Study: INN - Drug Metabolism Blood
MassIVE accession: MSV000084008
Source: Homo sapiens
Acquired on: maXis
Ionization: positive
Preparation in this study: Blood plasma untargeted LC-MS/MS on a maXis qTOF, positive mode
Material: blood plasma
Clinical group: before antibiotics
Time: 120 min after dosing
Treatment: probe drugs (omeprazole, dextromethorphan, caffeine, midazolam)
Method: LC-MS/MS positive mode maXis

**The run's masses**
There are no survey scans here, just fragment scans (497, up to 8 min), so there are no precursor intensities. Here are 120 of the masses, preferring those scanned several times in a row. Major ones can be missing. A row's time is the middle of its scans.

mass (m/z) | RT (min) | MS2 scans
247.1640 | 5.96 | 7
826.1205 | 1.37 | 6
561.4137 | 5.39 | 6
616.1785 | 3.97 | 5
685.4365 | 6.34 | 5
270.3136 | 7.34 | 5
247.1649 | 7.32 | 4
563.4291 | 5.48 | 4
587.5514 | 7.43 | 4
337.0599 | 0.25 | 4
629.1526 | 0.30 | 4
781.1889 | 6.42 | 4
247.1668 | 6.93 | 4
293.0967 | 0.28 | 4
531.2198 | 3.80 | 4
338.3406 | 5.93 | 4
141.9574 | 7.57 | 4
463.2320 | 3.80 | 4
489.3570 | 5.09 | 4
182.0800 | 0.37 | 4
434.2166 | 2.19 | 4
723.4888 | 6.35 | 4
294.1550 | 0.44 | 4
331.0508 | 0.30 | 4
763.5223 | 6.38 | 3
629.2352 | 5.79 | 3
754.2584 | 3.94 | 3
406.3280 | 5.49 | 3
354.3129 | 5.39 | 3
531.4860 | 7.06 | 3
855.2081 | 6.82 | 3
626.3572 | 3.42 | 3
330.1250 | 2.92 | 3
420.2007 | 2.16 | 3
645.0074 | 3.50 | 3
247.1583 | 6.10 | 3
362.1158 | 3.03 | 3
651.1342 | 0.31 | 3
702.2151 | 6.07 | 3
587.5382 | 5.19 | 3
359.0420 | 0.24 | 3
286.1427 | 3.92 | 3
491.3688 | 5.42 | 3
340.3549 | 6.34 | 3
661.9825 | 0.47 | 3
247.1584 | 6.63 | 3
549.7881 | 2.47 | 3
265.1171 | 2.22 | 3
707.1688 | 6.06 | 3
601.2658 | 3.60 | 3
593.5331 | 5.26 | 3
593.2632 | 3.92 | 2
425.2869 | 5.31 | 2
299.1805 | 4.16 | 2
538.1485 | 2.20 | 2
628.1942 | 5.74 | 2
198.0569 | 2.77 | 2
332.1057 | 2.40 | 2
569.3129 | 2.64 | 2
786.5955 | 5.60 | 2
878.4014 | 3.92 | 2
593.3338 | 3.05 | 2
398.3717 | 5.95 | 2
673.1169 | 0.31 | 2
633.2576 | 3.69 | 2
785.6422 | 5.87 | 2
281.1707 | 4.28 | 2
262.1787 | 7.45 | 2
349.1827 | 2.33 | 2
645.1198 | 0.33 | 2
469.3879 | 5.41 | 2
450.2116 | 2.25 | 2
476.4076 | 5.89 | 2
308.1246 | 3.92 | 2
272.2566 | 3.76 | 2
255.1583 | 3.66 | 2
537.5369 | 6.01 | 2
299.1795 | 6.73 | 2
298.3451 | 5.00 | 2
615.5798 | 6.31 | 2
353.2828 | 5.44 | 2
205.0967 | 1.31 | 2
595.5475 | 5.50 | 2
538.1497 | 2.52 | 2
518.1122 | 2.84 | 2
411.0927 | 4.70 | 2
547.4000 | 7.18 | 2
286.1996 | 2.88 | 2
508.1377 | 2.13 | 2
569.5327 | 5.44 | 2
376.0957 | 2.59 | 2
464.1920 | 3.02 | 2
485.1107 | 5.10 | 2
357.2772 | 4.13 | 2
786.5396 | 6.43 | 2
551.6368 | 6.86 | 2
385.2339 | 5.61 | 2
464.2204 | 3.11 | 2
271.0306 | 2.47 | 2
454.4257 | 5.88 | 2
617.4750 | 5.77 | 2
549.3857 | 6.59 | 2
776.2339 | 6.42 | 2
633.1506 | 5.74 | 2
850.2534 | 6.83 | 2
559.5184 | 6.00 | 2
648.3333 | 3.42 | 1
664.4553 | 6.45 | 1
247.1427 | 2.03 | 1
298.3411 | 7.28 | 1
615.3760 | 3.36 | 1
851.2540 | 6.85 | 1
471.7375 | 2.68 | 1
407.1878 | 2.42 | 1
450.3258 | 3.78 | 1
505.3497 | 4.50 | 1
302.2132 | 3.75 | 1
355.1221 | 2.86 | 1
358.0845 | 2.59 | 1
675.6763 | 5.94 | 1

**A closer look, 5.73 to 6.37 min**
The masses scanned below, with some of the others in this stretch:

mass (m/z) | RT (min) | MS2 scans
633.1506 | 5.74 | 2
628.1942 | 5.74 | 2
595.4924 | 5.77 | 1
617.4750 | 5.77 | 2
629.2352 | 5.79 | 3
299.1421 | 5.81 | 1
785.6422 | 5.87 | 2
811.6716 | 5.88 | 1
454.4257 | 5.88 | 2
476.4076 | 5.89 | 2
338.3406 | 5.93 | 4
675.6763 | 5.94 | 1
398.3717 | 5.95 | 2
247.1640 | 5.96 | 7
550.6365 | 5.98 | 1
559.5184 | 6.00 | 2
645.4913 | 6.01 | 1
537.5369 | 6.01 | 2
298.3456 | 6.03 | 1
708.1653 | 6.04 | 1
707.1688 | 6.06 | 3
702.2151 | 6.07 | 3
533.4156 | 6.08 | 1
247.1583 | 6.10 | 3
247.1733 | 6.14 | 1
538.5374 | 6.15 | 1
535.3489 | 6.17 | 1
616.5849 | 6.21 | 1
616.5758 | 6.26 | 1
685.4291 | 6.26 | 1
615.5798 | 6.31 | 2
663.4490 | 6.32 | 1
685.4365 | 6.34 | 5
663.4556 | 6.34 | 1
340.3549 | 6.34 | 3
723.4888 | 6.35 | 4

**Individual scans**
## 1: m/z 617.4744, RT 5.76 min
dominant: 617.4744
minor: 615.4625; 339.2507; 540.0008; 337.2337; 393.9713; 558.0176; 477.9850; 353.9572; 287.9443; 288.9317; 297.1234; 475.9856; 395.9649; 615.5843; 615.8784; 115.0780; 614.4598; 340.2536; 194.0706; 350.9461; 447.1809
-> Best ion formula, uncertain: C36H66NaO6+. A better scan would help confirm this.

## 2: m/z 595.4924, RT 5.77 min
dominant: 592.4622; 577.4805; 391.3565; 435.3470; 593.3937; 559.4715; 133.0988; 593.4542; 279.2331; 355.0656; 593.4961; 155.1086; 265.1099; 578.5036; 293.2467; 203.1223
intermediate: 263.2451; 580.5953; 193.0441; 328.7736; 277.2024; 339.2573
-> Best ion formula, uncertain: C36H67O6+.

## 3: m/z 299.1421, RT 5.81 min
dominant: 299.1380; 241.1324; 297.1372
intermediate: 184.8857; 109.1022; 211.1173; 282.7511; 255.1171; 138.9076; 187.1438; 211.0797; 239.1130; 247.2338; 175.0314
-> Best ion formula, uncertain: C17H19N2O3+. A better scan would help confirm this.

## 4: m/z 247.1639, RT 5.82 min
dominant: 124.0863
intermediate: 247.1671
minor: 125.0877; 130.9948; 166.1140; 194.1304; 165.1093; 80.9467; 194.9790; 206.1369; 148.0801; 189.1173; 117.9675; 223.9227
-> The ion is C12H19N6+. A better scan would help confirm this. (p = 0.93).
Peak assignments:
247.1671 precursor
124.0863 C6H10N3+ (C6H9N3 lost)

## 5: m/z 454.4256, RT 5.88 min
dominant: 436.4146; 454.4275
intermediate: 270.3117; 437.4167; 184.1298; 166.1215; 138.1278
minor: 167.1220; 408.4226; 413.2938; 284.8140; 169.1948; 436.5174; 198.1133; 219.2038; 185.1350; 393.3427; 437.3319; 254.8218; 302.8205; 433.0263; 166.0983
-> [M+H]+ of C28H55NO3; a weak lead is 10-(octadecylamino)-10-oxodecanoic acid, CCCCCCCCCCCCCCCCCCNC(=O)CCCCCCCCC(=O)O or something close to it. (p = 0.63). Class: Fatty Acyls.
Peak assignments:
454.4275 precursor
436.4146 C28H54NO2+ (H2O lost)
270.3117 C18H40N+ (C10H16O3 lost)
184.1298 C10H18NO2+
169.1948 C12H25+
166.1215 C10H16NO+
138.1278 C9H16N+

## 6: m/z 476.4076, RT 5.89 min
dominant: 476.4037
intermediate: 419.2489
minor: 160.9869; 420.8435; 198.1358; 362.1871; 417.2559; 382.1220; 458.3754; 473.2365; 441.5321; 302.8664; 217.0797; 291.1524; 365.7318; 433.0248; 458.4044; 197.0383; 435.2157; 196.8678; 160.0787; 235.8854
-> Appears at about the same time as scan 5, and the two masses fit one molecule, C28H55NO3, as [M+H]+ there and [M+Na]+ here. So this ion is probably C28H55NNaO3+.

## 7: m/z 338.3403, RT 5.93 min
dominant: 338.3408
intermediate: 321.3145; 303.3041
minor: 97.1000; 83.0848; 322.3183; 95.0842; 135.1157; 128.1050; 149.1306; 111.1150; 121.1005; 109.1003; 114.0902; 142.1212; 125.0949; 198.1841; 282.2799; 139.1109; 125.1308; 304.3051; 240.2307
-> C22H43NO, seen as [M+H]+: FA 22:1 amide. Compound class: fatty acid amide.
Peak assignments:
338.3408 precursor
321.3145 C22H41O+ (NH3 lost)
303.3041 C22H39+ (H2O + NH3 lost)
282.2799 C18H36NO+ (C4H8 lost)
240.2307 C15H30NO+ (C7H14 lost)
198.1841 C12H24NO+ (C10H20 lost)
149.1306 C11H17+
142.1212 C8H16NO+ (C14H28 lost)
139.1109 C9H15O+ (C13H29N lost)
135.1157 C10H15+
128.1050 C7H14NO+
125.1308 C9H17+
125.0949 C8H13O+
121.1005 C9H13+
114.0902 C6H12NO+
111.1150 C8H15+
109.1003 C8H13+
97.1000 C7H13+
95.0842 C7H11+
83.0848 C6H11+

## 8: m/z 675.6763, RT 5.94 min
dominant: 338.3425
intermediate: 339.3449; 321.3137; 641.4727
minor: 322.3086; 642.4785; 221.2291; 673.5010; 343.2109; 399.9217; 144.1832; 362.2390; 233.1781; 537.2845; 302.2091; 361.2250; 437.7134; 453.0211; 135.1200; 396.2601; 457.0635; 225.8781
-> Comes out with scan 7, and the two masses fit one molecule, C22H43NO, as [M+H]+ there and [2M+H]+ here. The ion is then C44H87N2O2+.
Peak assignments:
338.3425 C22H44NO+
322.3086 C21H40NO+
321.3137 C22H41O+

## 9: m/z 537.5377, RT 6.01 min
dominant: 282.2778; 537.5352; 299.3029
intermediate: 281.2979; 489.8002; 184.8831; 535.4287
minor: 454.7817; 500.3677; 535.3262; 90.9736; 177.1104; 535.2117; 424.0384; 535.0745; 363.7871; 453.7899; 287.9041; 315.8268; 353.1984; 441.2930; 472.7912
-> Best ion formula, uncertain: C34H69N2O2+. (p = 0.58).
Ranked candidates for C34H68N2O2 [M+H]+:
N-[2-(hexadecanoylamino)ethyl]hexadecanamide, CCCCCCCCCCCCCCCC(=O)NCCNC(=O)CCCCCCCCCCCCCCC, p=39%
something else, p=61%
Peak assignments:
537.5352 precursor
299.3029 C18H39N2O+
282.2778 C18H36NO+

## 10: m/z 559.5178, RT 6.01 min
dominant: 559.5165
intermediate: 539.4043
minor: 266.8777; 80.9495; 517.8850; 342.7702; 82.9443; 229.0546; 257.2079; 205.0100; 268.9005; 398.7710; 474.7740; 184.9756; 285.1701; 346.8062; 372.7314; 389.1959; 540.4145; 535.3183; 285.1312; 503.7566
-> Best ion formula, uncertain: C34H68N2NaO2+. This ion alone may not settle the call.

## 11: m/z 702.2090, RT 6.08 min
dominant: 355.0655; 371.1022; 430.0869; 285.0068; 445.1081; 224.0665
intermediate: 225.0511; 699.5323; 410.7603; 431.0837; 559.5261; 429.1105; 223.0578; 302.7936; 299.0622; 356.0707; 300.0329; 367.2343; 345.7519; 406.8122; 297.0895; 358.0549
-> Likely siloxane background ion. A better scan would help confirm this. (p = 0.91)

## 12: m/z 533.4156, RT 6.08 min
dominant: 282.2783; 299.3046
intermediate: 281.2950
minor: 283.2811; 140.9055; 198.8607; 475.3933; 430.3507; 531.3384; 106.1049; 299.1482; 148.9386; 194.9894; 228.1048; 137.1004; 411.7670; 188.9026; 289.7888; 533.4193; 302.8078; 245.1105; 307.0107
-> Tentative formulas, best first: C28H57N2O7+ 0.12.

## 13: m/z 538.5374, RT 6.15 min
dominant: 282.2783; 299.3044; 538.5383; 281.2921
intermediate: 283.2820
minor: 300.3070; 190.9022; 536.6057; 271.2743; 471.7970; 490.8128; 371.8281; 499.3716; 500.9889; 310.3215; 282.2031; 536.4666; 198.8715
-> [M+H]+ of C34H68N2O2; a weak lead is N-[2-(hexadecanoylamino)ethyl]hexadecanamide, CCCCCCCCCCCCCCCC(=O)NCCNC(=O)CCCCCCCCCCCCCCC or something close to it. (p = 0.62) Class: Fatty Acyls. What was isolated is the M+1 isotope of that ion.

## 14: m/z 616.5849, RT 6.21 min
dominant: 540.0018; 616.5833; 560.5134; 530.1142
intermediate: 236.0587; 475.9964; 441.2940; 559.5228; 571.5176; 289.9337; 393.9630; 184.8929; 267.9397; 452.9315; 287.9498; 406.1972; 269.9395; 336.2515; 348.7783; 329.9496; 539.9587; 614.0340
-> Precursor loses C2H7N to 571.5176, C4H8 to 560.5134.

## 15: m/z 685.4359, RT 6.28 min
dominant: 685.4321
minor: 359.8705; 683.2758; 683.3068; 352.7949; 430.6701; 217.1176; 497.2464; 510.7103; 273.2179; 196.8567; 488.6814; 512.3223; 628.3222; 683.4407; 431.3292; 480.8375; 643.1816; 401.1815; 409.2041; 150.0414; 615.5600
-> The ion is C42H63NaO4P+. This ion alone may not settle the call.

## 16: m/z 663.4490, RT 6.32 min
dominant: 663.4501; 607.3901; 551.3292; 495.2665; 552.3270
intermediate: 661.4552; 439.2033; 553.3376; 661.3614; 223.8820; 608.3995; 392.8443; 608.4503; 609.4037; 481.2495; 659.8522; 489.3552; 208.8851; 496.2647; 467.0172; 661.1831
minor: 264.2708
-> Best ion formula, uncertain: C42H64O4P+. (p = 0.80).
Ranked candidates for C42H63O4P [M+H]+:
Tris(2,4-di-tert-butylphenyl)phosphate, CC(C)(C)c1ccc(OP(=O)(Oc2ccc(C(C)(C)C)cc2C(C)(C)C)Oc2ccc(C(C)(C)C)cc2C(C)(C)C)c(C(C)(C)C)c1, p=14%
tris(2,6-ditert-butylphenyl) phosphate, CC(C)(C)c1cccc(C(C)(C)C)c1OP(=O)(Oc1c(C(C)(C)C)cccc1C(C)(C)C)Oc1c(C(C)(C)C)cccc1C(C)(C)C, p=4%
something else, p=82%
Peak assignments:
663.4501 precursor
609.4037 C38H58O4P+ (C4H6 lost)
607.3901 C38H56O4P+ (C4H8 lost)
553.3376 C34H50O4P+ (C8H14 lost)
551.3292 C34H48O4P+ (C8H16 lost)
495.2665 C30H40O4P+ (C12H24 lost)
481.2495 C29H38O4P+ (C13H26 lost)
439.2033 C26H32O4P+

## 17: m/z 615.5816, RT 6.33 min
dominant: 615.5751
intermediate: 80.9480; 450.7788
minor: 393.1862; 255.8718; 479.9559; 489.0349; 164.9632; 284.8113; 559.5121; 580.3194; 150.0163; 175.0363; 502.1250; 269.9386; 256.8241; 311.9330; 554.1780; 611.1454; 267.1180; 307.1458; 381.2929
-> The ion is C38H76N2NaO2+. This ion alone may not settle the call.

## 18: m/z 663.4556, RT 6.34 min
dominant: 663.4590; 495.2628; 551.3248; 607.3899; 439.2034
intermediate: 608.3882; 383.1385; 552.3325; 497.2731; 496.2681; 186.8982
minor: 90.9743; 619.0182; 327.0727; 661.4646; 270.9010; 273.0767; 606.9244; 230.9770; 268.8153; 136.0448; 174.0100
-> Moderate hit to Tris(2,4-di-tert-butylphenyl)phosphate, CC(C)(C)c1ccc(OP(=O)(Oc2ccc(C(C)(C)C)cc2C(C)(C)C)Oc2ccc(C(C)(C)C)cc2C(C)(C)C)c(C(C)(C)C)c1; C42H63O4P as [M+H]+. The formula is firmer than the structure. Belongs to Organic acids and derivatives > Organic phosphoric acids and derivatives.
Peak assignments:
607.3899 C38H56O4P+ (C4H8 lost)
551.3248 C34H48O4P+ (C8H16 lost)
497.2731 C30H42O4P+ (C12H22 lost)
495.2628 C30H40O4P+ (C12H24 lost)
439.2034 C26H32O4P+
383.1385 C22H24O4P+

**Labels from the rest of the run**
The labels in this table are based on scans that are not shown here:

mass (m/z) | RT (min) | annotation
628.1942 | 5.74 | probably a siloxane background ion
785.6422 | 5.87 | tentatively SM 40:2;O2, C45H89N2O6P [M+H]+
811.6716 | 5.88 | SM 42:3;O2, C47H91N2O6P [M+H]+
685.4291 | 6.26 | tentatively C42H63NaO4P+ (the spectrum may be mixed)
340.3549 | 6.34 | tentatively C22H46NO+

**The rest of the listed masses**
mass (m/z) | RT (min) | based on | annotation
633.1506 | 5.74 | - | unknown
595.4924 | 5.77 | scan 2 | tentatively C36H67O6+
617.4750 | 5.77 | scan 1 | tentatively C36H66NaO6+
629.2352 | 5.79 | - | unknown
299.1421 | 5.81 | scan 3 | tentatively C17H19N2O3+
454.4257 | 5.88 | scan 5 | tentatively 10-(octadecylamino)-10-oxodecanoic acid or an isomer, C28H55NO3 [M+H]+, usually a lab contaminant
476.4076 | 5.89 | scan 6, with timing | probably [M+Na]+ of the molecule that gives 454.4257 (tentatively 10-(octadecylamino)-10-oxodecanoic acid or an isomer), usually a lab contaminant
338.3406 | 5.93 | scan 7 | putatively FA 22:1 amide, C22H43NO [M+H]+, usually a lab contaminant
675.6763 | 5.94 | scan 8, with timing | probably [2M+H]+ of the molecule that gives 338.3406 (putatively FA 22:1 amide), usually a lab contaminant
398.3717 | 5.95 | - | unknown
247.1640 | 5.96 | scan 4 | probably C12H19N6+
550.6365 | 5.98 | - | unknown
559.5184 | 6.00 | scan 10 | tentatively C34H68N2NaO2+
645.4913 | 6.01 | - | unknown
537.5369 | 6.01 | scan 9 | tentatively C34H69N2O2+
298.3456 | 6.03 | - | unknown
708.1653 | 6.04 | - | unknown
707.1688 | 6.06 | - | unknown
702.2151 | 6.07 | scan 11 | probably a siloxane background ion
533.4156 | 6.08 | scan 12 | unknown
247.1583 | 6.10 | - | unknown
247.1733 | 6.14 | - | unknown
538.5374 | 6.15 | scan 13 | perhaps an isotope peak of C34H69N2O2+
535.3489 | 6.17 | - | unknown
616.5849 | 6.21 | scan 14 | unknown
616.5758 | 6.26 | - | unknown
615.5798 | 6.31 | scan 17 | probably C38H76N2NaO2+
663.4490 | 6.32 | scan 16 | tentatively C42H64O4P+
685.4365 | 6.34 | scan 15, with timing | probably [M+Na]+ of the molecule that gives 663.4556 (tentatively Tris(2,4-di-tert-butylphenyl)phosphate or an isomer), usually a lab contaminant
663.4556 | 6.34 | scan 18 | tentatively Tris(2,4-di-tert-butylphenyl)phosphate or an isomer, C42H63O4P [M+H]+, usually a lab contaminant
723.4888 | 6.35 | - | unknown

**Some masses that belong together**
- At 5.88 min, 2 masses probably come from one molecule, tentatively 10-(octadecylamino)-10-oxodecanoic acid or an isomer (C28H55NO3), usually a lab contaminant: 454.4257 [M+H]+ and 476.4076 [M+Na]+.
- At 5.93 min, 2 masses probably come from one molecule, putatively FA 22:1 amide (C22H43NO), usually a lab contaminant: 338.3406 [M+H]+ and 675.6763 [2M+H]+.
- At 6.34 min, 2 masses probably come from one molecule, tentatively Tris(2,4-di-tert-butylphenyl)phosphate or an isomer (C42H63O4P), usually a lab contaminant: 663.4556 [M+H]+ and 685.4365 [M+Na]+.